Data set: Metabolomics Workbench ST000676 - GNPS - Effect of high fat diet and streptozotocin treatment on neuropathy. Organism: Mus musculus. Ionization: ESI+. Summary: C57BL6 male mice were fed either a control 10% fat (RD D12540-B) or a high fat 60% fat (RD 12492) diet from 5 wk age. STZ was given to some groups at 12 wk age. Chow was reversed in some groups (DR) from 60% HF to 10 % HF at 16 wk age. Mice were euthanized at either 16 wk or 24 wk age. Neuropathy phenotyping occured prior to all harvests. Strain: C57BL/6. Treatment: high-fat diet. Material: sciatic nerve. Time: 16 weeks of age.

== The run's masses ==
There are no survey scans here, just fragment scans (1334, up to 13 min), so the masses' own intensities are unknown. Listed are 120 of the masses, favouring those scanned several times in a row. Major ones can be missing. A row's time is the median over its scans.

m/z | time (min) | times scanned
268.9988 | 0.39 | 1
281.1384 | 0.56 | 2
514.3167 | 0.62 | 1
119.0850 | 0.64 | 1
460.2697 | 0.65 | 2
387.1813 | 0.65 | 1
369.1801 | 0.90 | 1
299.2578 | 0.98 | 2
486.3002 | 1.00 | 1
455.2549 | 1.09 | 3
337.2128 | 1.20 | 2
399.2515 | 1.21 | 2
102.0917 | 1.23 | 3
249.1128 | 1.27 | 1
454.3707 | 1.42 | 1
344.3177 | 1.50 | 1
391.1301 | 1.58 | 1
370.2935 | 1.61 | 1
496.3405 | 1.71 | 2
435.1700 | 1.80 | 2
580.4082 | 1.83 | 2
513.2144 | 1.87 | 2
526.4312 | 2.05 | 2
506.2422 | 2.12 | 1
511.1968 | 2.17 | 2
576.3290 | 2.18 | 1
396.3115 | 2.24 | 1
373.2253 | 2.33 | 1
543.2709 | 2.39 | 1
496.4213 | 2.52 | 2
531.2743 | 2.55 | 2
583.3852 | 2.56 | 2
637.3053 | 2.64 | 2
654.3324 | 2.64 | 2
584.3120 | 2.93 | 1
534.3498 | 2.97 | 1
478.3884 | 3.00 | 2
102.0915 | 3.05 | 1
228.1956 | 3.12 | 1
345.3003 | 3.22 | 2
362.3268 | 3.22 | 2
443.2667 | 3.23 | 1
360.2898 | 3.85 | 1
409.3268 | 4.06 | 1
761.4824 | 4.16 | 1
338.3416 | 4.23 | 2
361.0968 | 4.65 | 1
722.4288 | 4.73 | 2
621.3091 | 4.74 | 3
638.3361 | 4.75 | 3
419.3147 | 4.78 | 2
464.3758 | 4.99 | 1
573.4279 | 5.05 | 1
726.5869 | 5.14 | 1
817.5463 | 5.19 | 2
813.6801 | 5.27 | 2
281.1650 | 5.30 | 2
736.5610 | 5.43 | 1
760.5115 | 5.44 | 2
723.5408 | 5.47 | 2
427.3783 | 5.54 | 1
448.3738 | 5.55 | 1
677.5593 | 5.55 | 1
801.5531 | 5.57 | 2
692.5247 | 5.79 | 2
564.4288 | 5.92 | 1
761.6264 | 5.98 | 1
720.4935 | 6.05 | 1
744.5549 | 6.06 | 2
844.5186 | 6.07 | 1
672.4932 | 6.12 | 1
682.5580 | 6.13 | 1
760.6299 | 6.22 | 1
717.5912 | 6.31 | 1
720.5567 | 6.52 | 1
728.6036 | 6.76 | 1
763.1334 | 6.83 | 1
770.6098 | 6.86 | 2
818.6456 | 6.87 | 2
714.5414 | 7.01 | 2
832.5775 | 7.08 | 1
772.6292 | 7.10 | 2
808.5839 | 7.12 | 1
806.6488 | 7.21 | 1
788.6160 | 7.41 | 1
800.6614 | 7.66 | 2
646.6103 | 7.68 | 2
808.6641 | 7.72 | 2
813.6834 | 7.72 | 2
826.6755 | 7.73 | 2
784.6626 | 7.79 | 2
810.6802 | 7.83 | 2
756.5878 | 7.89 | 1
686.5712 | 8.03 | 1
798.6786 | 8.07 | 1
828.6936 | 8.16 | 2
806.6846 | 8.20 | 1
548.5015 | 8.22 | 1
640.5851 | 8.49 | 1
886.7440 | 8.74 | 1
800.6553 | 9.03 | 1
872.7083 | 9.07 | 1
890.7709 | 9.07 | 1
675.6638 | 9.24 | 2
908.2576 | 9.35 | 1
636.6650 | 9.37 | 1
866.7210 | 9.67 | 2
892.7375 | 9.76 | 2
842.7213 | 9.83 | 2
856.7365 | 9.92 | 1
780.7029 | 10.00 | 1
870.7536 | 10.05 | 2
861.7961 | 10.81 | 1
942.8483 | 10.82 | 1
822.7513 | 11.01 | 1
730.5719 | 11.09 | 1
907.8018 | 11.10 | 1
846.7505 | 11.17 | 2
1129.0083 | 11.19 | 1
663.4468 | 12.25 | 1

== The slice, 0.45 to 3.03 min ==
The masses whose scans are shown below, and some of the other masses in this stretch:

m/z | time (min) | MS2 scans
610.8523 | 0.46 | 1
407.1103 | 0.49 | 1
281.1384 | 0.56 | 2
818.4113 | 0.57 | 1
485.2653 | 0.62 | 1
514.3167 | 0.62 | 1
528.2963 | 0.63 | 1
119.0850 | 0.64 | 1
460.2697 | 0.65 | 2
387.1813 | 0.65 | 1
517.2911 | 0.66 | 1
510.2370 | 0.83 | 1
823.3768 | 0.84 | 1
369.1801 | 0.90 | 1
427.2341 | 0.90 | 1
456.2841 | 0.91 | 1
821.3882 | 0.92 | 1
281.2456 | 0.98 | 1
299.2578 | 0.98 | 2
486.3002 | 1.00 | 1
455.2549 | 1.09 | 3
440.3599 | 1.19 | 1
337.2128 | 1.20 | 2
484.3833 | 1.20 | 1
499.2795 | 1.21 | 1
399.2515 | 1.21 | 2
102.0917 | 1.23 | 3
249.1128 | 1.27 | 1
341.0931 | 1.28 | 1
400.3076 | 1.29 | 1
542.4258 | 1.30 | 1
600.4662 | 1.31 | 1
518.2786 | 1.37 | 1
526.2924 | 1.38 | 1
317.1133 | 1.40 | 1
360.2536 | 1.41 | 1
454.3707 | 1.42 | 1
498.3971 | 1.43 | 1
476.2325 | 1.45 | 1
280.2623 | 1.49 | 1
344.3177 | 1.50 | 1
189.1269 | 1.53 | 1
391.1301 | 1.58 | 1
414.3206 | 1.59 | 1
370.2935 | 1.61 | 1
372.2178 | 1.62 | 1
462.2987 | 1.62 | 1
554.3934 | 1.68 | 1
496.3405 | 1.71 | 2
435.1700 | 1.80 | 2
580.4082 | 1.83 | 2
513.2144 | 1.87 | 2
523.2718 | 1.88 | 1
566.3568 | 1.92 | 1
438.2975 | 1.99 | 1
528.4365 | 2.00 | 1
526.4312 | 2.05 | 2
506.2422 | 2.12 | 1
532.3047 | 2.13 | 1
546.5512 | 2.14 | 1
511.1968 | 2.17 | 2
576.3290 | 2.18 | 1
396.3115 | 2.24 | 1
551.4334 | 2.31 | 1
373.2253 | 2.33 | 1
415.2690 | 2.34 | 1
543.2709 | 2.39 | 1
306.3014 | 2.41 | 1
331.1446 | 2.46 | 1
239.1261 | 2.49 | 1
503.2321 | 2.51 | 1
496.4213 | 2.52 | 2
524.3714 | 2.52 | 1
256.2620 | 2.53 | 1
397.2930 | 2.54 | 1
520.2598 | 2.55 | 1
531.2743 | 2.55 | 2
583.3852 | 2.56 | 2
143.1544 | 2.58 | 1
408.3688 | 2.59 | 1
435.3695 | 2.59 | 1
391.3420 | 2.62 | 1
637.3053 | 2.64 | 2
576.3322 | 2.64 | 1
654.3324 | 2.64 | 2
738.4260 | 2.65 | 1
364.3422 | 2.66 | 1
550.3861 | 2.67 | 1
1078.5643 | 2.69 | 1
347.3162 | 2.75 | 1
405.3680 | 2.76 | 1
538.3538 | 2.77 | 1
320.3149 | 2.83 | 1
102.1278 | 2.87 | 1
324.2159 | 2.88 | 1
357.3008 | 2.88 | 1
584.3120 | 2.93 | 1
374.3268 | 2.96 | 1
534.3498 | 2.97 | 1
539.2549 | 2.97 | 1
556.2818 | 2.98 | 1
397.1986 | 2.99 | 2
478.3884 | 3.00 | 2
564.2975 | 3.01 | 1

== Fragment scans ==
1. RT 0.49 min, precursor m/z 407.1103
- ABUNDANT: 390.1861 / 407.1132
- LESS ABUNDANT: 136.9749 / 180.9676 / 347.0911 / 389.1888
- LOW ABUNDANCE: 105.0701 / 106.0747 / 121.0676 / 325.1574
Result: Neutral losses: C2H4O2 to 347.0911. Small ions: 105.0701 C8H9+. No confident formula. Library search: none.

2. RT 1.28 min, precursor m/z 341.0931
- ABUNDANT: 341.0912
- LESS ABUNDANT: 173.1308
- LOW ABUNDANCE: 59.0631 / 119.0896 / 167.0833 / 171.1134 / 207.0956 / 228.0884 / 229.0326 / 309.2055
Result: No confident formula. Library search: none.

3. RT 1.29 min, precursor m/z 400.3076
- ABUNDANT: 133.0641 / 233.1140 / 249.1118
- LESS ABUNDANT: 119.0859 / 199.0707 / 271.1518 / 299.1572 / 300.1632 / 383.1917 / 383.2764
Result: Composition C22H42NO5+; not identified further.

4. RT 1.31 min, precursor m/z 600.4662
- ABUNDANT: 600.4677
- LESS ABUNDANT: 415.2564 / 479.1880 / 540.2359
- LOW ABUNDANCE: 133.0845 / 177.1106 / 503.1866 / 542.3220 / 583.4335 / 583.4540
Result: Best ion formula, uncertain: C30H66NO10+. A better scan would help confirm this.

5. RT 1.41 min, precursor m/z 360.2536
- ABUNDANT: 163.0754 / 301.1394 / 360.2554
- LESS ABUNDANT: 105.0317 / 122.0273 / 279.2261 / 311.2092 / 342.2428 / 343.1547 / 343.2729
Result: Best ion formula, uncertain: C22H34NO3+.

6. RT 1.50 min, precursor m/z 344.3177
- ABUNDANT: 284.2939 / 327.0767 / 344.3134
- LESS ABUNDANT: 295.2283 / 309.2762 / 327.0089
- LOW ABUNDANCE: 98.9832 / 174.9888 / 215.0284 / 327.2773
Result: Ion C20H42NO3+, likely [M+H]+ of C20H41NO3; structure open.

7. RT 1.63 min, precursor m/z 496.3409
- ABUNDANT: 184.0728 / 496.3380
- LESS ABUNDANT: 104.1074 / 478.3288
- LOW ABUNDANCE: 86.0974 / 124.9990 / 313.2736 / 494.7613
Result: LPC 16:0, C24H50NO7P, [M+H]+; lysophosphatidylcholine by its class-specific fragments.
Peak assignments:
  86.0974 C5H12N+
  104.1074 C5H14NO+
  124.9990 C2H6O4P+
  184.0728 C5H15NO4P+
  313.2736 C19H37O3+
  478.3288 C24H49NO6P+ (H2O lost)
  496.3380 C24H51NO7P+ precursor

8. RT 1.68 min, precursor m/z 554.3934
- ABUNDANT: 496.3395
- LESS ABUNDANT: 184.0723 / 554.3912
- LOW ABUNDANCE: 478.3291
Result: Ranked ion formulas (unconfirmed): C33H52N3O4+ 0.12. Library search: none.

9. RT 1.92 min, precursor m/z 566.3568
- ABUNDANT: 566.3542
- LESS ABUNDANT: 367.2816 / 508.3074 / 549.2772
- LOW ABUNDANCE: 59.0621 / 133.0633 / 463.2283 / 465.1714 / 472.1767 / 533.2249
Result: No confident formula. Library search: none.

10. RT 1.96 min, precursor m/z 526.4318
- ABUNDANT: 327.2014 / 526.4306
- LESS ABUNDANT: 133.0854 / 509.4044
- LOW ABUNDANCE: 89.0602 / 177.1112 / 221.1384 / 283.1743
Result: Ion C27H60NO8+, likely [M+NH4]+ of C27H56O8; structure open. Estimated probability 0.92. Class: Organooxygen compounds.
Peak assignments:
  283.1743 C12H27O7+
  327.2014 C14H31O8+
  509.4044 C27H57O8+ (NH3 lost)
  526.4306 C27H60NO8+ precursor

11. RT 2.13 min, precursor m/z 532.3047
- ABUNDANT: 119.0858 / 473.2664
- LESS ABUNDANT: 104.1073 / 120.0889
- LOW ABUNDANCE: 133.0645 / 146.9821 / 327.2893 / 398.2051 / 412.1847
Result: Small ions: 119.0858 C9H11+, 104.1073 C5H14NO+. No confident formula. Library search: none.

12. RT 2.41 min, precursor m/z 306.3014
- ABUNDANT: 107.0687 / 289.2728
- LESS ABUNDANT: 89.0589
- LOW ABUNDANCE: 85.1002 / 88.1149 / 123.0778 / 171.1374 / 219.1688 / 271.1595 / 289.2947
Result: Small ions: 89.0589 C4H9O2+, 85.1002 C6H13+. No confident formula. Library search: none.

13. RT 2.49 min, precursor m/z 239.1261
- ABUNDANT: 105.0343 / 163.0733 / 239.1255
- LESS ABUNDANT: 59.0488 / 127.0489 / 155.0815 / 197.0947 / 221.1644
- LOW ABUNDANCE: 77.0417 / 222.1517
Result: Best ion formula, uncertain: C13H19O4+. A better scan would help confirm this.

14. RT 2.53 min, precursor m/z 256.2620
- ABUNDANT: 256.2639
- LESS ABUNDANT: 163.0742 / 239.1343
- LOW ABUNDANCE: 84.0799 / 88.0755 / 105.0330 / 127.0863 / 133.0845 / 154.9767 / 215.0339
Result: Small ions: 88.0755 C4H10NO+, 84.0799 C5H10N+. No confident formula. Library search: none.

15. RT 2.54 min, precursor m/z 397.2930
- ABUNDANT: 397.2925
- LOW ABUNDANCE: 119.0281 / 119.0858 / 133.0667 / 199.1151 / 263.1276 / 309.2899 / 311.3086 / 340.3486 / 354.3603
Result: Small ions: 119.0858 C9H11+. No confident formula. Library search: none.

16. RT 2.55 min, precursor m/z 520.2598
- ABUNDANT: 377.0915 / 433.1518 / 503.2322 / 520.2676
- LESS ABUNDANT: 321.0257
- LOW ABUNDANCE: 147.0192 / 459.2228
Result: Neutral losses: NH3 to 503.2322. No confident formula. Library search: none.

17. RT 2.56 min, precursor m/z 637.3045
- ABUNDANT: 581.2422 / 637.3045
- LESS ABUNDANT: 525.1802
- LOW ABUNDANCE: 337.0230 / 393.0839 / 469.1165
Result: Best ion formula, uncertain: C33H51O8P2+. Another ion of the same compound would help confirm this. Estimated probability 0.76.
Peak assignments:
  337.0230 C11H15O8P2+
  393.0839 C15H23O8P2+
  469.1165 C21H27O8P2+
  525.1802 C25H35O8P2+
  581.2422 C29H43O8P2+ (C4H8 lost)
  637.3045 C33H51O8P2+ precursor

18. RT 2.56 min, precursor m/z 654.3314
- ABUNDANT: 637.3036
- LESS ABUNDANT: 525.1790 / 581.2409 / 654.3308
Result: [M+NH4]+ of C33H50O8P2; best candidate, uncertain: CC(C)(C)c1ccc(OP2(=O)OCC3(CO2)COP(=O)(Oc2ccc(C(C)(C)C)cc2C(C)(C)C)OC3)c(C(C)(C)C)c1. Estimated probability 0.63.
Peak assignments:
  525.1790 C25H35O8P2+
  581.2409 C29H43O8P2+ (C4H11N lost)
  637.3036 C33H51O8P2+ (NH3 lost)
  654.3308 C33H54NO8P2+ precursor
Candidates for C33H50O8P2 [M+NH4]+, with the chance of each:
  CC(C)(C)c1ccc(OP2(=O)OCC3(CO2)COP(=O)(Oc2ccc(C(C)(C)C)cc2C(C)(C)C)OC3)c(C(C)(C)C)c1 0.63
  none of these 0.37

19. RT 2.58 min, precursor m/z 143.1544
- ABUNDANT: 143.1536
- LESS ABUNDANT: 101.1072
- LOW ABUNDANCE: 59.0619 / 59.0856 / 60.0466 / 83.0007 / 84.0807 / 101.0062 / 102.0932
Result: Ion C8H19N2+, likely [M+H]+ of C8H18N2; structure open.

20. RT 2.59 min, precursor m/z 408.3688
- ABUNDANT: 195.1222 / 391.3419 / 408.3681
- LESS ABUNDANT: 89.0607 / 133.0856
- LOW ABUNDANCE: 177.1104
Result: Tentatively 2-[2-[2-(2-tetradecoxyethoxy)ethoxy]ethoxy]ethanol, CCCCCCCCCCCCCCOCCOCCOCCOCCO or a related isomer (C22H46O5, [M+NH4]+). Estimated probability 0.51. Class: Organooxygen compounds.
Peak assignments:
  195.1222 C8H19O5+
  391.3419 C22H47O5+ (NH3 lost)
  408.3681 C22H50NO5+ precursor

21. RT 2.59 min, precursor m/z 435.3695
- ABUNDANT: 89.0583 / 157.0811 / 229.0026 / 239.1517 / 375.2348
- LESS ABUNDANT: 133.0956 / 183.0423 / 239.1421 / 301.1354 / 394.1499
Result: Best ion formula, uncertain: C24H51O6+. A better scan would help confirm this.

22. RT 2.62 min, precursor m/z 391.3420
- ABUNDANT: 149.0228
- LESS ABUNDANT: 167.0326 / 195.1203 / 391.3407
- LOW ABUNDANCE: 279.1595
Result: Comes out with scan 20, and the two masses fit one molecule, C22H46O5, as [M+NH4]+ there and [M+H]+ here. So this ion is probably C22H47O5+.

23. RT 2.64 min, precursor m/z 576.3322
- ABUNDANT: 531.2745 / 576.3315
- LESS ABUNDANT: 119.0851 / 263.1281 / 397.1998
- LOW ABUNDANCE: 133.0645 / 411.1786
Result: Neutral losses: C2H7N to 531.2745. Small ions: 119.0851 C9H11+. Ranked ion formulas (unconfirmed): C35H46NO6+ 0.21. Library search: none.

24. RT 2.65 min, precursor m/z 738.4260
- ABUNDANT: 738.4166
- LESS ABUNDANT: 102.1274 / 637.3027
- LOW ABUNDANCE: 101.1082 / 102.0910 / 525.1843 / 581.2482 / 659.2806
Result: Small ions: 102.1274 C6H16N+, 101.1082 C5H13N2+. No confident formula. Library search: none.

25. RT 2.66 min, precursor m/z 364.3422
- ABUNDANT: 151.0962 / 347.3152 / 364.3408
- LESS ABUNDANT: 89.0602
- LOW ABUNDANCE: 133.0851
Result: [M+NH4]+ of C20H42O4; probably 2-[2-(2-tetradecoxyethoxy)ethoxy]ethanol, CCCCCCCCCCCCCCOCCOCCOCCO or a near isomer. Estimated probability 0.72. Class: Organooxygen compounds.
Peak assignments:
  151.0962 C6H15O4+
  347.3152 C20H43O4+ (NH3 lost)
  364.3408 C20H46NO4+ precursor

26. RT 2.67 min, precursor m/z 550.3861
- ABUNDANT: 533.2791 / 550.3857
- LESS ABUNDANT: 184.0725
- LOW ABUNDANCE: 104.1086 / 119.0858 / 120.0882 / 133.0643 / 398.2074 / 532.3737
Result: Composition C28H57NO7P+; not identified further.

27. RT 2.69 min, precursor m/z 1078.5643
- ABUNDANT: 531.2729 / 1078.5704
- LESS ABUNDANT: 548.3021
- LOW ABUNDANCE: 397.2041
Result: Best ion formula, uncertain: C66H80NO12+. Another ion of the same compound would help confirm this. Much of the strong signal is not assigned to this ion.

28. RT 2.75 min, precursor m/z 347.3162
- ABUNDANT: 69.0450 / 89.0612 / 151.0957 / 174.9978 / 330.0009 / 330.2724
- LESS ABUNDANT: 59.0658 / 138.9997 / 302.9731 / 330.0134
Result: Composition C20H43O4+; not identified further. A better scan would help confirm this.

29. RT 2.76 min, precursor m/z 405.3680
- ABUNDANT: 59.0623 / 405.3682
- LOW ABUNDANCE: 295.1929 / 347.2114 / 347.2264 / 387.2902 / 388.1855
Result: Best ion formula, uncertain: C22H49N2O4+. Another ion of the same compound would help confirm this.

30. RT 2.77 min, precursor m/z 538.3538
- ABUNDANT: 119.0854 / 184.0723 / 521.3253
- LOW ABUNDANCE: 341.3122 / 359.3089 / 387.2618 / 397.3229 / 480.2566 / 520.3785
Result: Neutral losses: NH3 to 521.3253. Small ions: 119.0854 C9H11+. No confident formula. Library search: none.

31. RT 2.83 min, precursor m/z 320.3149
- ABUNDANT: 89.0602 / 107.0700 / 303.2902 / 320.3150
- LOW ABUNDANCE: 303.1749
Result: Tentatively 2-(2-tetradecoxyethoxy)ethanol, CCCCCCCCCCCCCCOCCOCCO or a related isomer (C18H38O3, [M+NH4]+). Estimated probability 0.62.
Peak assignments:
  107.0700 C4H11O3+
  303.2902 C18H39O3+ (NH3 lost)
  320.3150 C18H42NO3+ precursor

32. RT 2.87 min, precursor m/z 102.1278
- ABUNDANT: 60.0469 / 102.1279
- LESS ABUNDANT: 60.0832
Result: Best ion formula, uncertain: C6H16N+.

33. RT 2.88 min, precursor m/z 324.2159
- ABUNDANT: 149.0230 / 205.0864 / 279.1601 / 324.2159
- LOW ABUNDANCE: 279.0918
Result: Composition C18H30NO4+; not identified further. A better scan would help confirm this. Estimated probability 0.96.
Peak assignments:
  149.0230 C8H5O3+
  279.1601 C16H23O4+ (C2H7N lost)
  324.2159 C18H30NO4+ precursor

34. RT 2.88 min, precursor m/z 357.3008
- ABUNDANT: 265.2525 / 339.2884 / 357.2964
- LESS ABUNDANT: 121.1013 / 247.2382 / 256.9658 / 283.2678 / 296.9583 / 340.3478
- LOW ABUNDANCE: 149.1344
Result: Small ions: 121.1013 C9H13+. No confident formula. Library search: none.

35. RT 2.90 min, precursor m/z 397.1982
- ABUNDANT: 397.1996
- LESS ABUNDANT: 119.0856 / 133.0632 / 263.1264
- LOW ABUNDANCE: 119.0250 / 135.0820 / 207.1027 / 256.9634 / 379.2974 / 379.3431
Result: Best ion formula, uncertain: C22H30NaO5+. Estimated probability 0.52.
Peak assignments:
  119.0856 C9H11+
  133.0632 C7H10NaO+
  207.1027 C12H15O3+
  397.1996 C22H30NaO5+ precursor

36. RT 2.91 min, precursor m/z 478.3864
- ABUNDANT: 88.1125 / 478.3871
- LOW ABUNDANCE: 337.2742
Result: Composition C29H52NO4+; not identified further. A better scan would help confirm this. Estimated probability 0.95.
Peak assignments:
  88.1125 C5H14N+
  337.2742 C21H37O3+
  478.3871 C29H52NO4+ precursor

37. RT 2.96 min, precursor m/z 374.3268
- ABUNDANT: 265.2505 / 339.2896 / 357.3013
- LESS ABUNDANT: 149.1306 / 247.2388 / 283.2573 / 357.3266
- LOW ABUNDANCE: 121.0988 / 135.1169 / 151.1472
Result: Neutral losses: NH3 to 357.3013, H2O + NH3 to 339.2896. Ranked ion formulas (unconfirmed): C21H44NO4+ 0.88. If right, neutral C21H40O4, [M+NH4]+. Under C21H44NO4+: fragments: 357.3013 C21H41O4+, 339.2896 C21H39O3+, 265.2505 C18H33O+, 151.1472 C11H19+, 135.1169 C10H15+. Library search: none.

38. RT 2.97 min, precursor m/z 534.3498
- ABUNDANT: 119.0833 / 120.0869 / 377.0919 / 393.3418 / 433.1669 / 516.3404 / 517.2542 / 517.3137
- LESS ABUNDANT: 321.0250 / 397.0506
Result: Neutral losses: H2O to 516.3404. No confident formula. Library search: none.

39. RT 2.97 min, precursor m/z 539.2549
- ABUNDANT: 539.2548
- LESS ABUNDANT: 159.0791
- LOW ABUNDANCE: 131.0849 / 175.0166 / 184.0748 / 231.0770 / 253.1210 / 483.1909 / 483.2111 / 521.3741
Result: Neutral losses: C4H8 to 483.1909. Small ions: 131.0849 C10H11+. No confident formula. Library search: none.

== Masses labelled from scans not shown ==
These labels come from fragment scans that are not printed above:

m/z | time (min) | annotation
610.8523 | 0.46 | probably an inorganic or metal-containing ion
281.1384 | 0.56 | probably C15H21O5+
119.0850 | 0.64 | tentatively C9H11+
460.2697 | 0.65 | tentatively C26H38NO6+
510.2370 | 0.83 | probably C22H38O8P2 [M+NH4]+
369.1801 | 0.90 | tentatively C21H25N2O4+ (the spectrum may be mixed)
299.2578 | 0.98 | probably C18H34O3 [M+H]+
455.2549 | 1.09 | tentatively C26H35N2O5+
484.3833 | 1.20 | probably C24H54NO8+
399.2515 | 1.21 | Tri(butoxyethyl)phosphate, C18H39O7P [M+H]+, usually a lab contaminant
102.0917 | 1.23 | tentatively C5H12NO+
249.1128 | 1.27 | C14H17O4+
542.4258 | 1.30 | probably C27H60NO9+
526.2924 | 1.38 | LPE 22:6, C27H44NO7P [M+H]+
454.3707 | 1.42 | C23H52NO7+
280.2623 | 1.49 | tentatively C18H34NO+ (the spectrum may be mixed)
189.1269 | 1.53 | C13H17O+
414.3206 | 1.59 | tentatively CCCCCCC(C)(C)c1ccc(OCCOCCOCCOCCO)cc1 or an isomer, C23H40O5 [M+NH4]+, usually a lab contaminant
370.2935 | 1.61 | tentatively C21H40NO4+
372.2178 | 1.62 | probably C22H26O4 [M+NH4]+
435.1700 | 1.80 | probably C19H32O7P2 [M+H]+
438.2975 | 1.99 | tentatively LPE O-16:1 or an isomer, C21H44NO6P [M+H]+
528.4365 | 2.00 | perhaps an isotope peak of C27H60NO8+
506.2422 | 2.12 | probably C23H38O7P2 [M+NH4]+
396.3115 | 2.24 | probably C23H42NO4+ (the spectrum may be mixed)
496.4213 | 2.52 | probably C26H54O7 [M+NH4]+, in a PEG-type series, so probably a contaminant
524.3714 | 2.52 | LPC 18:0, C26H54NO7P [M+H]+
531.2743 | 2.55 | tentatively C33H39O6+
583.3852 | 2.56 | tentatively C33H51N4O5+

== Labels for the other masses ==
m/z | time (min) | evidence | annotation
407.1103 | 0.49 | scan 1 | unlabelled
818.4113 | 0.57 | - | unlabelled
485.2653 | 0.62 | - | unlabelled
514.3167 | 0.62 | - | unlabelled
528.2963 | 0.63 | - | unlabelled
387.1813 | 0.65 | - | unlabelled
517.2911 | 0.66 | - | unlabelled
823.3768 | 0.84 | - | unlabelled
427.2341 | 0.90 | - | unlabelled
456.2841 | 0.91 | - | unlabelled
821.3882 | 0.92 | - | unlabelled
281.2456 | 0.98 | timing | probably [M+H-H2O]+ of the molecule that gives 299.2578 (C18H34O3)
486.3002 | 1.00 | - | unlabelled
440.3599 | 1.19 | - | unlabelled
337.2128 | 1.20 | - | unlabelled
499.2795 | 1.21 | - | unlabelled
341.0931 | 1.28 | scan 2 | unlabelled
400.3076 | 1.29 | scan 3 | probably C22H42NO5+
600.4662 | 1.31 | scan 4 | tentatively C30H66NO10+
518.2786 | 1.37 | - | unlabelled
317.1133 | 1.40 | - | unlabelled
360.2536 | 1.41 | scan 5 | tentatively C22H34NO3+
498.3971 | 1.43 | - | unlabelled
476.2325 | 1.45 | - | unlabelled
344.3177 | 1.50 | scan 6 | probably C20H41NO3 [M+H]+
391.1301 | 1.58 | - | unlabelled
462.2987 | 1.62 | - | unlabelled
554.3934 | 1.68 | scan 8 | unlabelled
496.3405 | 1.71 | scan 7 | LPC 16:0, C24H50NO7P [M+H]+
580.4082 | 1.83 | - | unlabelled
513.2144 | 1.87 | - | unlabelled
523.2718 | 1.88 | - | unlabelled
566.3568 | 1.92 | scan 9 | unlabelled
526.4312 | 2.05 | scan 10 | probably C27H56O8 [M+NH4]+
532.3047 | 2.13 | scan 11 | unlabelled
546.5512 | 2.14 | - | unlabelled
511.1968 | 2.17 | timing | probably [M+Na]+ of the molecule that gives 506.2422 (C23H38O7P2)
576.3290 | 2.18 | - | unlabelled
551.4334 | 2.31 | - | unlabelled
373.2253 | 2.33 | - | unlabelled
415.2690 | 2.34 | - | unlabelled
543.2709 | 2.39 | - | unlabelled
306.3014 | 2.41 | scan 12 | unlabelled
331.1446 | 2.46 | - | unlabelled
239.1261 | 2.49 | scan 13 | tentatively C13H19O4+
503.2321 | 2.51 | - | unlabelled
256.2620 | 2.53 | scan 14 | unlabelled
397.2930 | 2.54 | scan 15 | unlabelled
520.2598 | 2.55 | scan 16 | unlabelled
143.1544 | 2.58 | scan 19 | probably C8H18N2 [M+H]+
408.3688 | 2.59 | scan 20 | tentatively 2-[2-[2-(2-tetradecoxyethoxy)ethoxy]ethoxy]ethanol or an isomer, C22H46O5 [M+NH4]+, usually a lab contaminant
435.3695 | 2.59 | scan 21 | tentatively C24H51O6+
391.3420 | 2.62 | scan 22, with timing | probably [M+H]+ of the molecule that gives 408.3688 (C22H46O5), usually a lab contaminant
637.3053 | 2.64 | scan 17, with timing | probably [M+H]+ of the molecule that gives 654.3324 (C33H50O8P2), usually a lab contaminant
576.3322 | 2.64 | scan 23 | unlabelled
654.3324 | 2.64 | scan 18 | tentatively CC(C)(C)c1ccc(OP2(=O)OCC3(CO2)COP(=O)(Oc2ccc(C(C)(C)C)cc2C(C)(C)C)OC3)c(C(C)(C)C)c1, C33H50O8P2 [M+NH4]+, usually a lab contaminant
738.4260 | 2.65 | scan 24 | unlabelled
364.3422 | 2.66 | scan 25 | likely 2-[2-(2-tetradecoxyethoxy)ethoxy]ethanol or an isomer, C20H42O4 [M+NH4]+, usually a lab contaminant
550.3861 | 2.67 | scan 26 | probably C28H57NO7P+
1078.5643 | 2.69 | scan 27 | tentatively C66H80NO12+ (the spectrum may be mixed)
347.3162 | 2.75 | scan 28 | probably C20H43O4+
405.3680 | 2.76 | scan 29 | tentatively C22H49N2O4+
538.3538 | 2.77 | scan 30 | unlabelled
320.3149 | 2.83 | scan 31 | tentatively 2-(2-tetradecoxyethoxy)ethanol or an isomer, C18H38O3 [M+NH4]+, usually a lab contaminant
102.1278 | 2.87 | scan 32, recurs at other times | tentatively C6H16N+ (perhaps background, or a peak's tail)
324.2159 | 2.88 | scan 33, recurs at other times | probably C18H30NO4+ (perhaps background, or a peak's tail)
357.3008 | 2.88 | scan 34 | unlabelled
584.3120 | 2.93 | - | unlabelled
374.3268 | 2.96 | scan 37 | unlabelled
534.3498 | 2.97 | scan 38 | unlabelled
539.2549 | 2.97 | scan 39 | unlabelled
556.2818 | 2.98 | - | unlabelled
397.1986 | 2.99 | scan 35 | tentatively C22H30NaO5+
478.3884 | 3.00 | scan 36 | probably C29H52NO4+
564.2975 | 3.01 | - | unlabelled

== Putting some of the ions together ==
- At 0.98 min, 2 masses probably come from one molecule, C18H34O3: 299.2578 [M+H]+ and 281.2456 [M+H-H2O]+.
- At 2.12 min, 2 masses probably come from one molecule, C23H38O7P2: 506.2422 [M+NH4]+ and 511.1968 [M+Na]+.
- At 2.59 min, 2 masses probably come from one molecule, tentatively 2-[2-[2-(2-tetradecoxyethoxy)ethoxy]ethoxy]ethanol or an isomer (C22H46O5), usually a lab contaminant: 408.3688 [M+NH4]+ and 391.3420 [M+H]+.
- At 2.64 min, 2 masses probably come from one molecule, tentatively CC(C)(C)c1ccc(OP2(=O)OCC3(CO2)COP(=O)(Oc2ccc(C(C)(C)C)cc2C(C)(C)C)OC3)c(C(C)(C)C)c1 (C33H50O8P2), usually a lab contaminant: 654.3324 [M+NH4]+ and 637.3053 [M+H]+.